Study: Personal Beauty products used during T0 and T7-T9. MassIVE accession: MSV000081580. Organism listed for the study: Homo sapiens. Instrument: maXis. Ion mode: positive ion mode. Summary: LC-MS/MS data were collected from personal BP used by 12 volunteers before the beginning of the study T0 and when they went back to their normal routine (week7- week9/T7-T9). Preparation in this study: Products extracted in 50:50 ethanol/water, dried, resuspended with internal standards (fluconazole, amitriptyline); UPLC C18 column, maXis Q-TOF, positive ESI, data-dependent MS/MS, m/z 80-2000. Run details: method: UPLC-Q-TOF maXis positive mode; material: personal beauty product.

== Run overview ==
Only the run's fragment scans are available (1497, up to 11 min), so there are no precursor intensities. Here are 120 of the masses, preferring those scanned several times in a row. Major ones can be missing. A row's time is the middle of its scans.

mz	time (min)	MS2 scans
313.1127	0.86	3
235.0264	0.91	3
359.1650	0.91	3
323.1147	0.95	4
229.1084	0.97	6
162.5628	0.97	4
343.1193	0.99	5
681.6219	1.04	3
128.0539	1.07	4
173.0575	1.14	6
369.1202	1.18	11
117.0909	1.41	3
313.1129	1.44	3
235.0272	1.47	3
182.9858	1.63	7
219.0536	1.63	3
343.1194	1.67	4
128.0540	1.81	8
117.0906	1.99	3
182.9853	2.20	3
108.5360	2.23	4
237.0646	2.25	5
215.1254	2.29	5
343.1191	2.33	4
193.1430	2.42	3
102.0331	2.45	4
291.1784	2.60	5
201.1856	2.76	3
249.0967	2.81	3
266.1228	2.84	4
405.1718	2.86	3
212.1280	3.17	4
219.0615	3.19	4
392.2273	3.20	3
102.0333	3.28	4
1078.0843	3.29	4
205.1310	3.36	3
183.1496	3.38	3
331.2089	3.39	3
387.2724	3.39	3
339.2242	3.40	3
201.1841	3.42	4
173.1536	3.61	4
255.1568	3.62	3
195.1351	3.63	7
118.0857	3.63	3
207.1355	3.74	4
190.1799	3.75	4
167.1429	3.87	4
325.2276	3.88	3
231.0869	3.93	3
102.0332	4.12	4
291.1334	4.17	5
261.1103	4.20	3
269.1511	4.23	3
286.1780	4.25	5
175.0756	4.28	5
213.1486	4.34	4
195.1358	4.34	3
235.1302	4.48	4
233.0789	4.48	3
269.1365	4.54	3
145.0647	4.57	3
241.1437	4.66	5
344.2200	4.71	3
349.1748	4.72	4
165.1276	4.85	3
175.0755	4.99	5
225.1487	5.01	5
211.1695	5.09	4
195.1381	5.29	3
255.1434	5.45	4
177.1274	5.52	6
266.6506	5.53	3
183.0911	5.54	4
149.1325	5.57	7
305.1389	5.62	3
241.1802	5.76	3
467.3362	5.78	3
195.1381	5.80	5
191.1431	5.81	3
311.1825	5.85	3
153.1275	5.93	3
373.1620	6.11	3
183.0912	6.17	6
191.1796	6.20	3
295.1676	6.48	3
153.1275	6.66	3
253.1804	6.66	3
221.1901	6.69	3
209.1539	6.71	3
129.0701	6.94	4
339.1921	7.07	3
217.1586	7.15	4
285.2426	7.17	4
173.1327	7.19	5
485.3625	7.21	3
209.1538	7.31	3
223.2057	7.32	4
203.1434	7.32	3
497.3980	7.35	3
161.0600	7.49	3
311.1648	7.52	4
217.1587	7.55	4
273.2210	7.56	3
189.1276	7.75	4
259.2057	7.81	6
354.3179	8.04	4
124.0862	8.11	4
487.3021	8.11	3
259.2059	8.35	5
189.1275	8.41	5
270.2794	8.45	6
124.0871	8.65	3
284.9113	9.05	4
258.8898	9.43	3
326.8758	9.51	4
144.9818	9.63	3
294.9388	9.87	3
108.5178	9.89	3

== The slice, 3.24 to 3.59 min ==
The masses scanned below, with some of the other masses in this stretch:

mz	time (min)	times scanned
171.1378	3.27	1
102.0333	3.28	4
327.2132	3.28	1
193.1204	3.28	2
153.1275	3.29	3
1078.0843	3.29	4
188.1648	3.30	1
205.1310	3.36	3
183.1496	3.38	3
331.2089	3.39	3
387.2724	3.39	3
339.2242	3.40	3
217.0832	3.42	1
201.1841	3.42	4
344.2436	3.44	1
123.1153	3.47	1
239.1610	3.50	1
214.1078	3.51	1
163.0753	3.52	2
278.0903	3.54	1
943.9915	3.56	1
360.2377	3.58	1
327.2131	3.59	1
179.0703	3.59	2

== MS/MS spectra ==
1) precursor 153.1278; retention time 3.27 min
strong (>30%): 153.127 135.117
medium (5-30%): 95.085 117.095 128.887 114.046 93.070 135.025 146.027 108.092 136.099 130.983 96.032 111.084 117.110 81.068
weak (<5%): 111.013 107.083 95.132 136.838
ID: Ion formula C10H17O+; adduct and structure open.

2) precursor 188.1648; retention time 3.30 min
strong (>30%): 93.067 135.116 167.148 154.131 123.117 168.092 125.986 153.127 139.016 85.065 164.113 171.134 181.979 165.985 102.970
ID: Tentative composition C10H22NO2+. Much of the strong signal is not assigned to this ion.

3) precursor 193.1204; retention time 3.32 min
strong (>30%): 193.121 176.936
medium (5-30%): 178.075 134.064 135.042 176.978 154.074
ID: Tentative composition C10H18NaO2+. Another ion of the same compound would help confirm this.

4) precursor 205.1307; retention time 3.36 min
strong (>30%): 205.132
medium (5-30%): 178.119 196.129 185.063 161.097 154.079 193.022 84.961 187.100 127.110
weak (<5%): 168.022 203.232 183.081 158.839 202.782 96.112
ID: Tentative composition C10H18N2NaO+. A better scan would help confirm this.

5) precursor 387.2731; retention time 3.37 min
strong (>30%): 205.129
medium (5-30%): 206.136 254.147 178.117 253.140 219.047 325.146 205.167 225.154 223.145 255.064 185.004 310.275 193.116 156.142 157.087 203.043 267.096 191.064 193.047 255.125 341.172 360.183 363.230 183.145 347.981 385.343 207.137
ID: Ion formula C20H36N4NaO2+; adduct and structure open. A better scan would help confirm this. Much of the strong signal is not assigned to this ion.

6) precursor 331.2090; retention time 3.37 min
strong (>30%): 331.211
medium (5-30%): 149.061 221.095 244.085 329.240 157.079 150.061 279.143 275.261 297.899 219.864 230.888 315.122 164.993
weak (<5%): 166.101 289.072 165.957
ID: Ion formula C15H32NaO6+; adduct and structure open. Another ion of the same compound would help confirm this.

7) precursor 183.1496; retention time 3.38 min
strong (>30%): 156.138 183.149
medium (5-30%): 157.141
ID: Likely formula C10H18N2O ([M+H]+, ion C10H19N2O+). A better scan would help confirm this. Estimated probability 0.91.
Peaks: 156.138: C9H18NO+ loss of HCN; 183.149: precursor

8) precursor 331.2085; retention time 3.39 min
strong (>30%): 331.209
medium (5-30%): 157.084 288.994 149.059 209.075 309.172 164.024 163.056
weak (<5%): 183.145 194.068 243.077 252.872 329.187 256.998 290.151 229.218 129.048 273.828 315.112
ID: Ion formula C15H32NaO6+; adduct and structure open. Another ion of the same compound would help confirm this.

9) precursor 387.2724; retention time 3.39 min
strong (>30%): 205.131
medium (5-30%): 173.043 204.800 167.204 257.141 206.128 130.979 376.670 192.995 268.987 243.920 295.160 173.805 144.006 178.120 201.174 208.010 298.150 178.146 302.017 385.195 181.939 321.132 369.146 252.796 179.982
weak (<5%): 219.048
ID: Comes out with scan 7, and together they fit one molecule, C10H18N2O, as [M+H]+ there and [2M+Na]+ here. So this ion is probably C20H36N4NaO2+.
Peaks: 173.043: C6H6N4NaO+; 178.120: C9H17NNaO+; 205.131: C10H18N2NaO+ loss of C10H18N2O

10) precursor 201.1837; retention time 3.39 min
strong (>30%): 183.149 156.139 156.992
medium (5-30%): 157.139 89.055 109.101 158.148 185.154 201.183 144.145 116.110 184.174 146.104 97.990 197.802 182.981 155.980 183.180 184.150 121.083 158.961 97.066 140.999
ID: Tentative composition C12H25O2+. A better scan would help confirm this. Much of the strong signal is not assigned to this ion.

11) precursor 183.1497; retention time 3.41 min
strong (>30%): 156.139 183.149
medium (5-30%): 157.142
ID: Likely formula C10H18N2O ([M+H]+, ion C10H19N2O+). A better scan would help confirm this. Estimated probability 0.91.
Peaks: 156.139: C9H18NO+ loss of HCN; 183.149: precursor

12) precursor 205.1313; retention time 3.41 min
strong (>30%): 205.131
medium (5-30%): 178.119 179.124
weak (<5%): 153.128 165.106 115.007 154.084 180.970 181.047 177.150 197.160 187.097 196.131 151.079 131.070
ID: Comes out with scan 7, and the two masses fit one molecule, C10H18N2O, as [M+H]+ there and [M+Na]+ here. The ion is then C10H18N2NaO+.

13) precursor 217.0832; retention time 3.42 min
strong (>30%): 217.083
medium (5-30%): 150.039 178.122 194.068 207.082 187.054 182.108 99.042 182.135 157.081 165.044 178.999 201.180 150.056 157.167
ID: Tentative composition C11H14NaO3+. Another ion of the same compound would help confirm this. Much of the strong signal is not assigned to this ion.

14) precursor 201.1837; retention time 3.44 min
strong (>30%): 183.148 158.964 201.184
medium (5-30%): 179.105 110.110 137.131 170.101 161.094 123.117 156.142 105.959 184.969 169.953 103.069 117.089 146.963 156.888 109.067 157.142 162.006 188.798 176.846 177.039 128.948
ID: Tentative composition C12H25O2+. A better scan would help confirm this. Much of the strong signal is not assigned to this ion.

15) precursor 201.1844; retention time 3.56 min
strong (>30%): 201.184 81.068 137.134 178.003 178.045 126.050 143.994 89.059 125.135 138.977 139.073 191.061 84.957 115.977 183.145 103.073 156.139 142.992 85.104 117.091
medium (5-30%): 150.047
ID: Tentative composition C12H25O2+. Much of the strong signal is not assigned to this ion.

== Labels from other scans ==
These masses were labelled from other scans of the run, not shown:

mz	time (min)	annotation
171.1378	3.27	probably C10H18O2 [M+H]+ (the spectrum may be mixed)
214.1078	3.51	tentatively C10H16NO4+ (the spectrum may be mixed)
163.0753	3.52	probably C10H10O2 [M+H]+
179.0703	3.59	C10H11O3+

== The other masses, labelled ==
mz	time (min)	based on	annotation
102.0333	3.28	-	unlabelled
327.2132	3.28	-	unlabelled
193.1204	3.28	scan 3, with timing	probably [M+Na]+ of the molecule that gives 171.1378 (C10H18O2)
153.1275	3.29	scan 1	probably C10H17O+
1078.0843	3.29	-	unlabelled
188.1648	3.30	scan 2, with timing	probably [M+NH4]+ of the molecule that gives 171.1378 (C10H18O2)
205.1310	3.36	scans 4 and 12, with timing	probably [M+Na]+ of the molecule that gives 183.1496 (C10H18N2O)
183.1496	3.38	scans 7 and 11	probably C10H18N2O [M+H]+
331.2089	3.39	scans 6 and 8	probably C15H32NaO6+
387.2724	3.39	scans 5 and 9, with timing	probably [2M+Na]+ of the molecule that gives 183.1496 (C10H18N2O)
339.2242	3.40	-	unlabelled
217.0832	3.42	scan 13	tentatively C11H14NaO3+ (the spectrum may be mixed)
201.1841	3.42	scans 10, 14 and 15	tentatively C12H25O2+ (the spectrum may be mixed)
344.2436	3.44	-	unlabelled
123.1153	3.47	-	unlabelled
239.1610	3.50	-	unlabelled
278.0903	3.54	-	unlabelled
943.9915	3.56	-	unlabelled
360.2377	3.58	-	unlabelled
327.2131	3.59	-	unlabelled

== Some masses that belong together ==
- At 3.27 min, 3 masses probably come from one molecule, C10H18O2: 171.1378 [M+H]+, 193.1204 [M+Na]+ and 188.1648 [M+NH4]+.
- At 3.38 min, 3 masses probably come from one molecule, C10H18N2O: 183.1496 [M+H]+, 205.1310 [M+Na]+ and 387.2724 [2M+Na]+.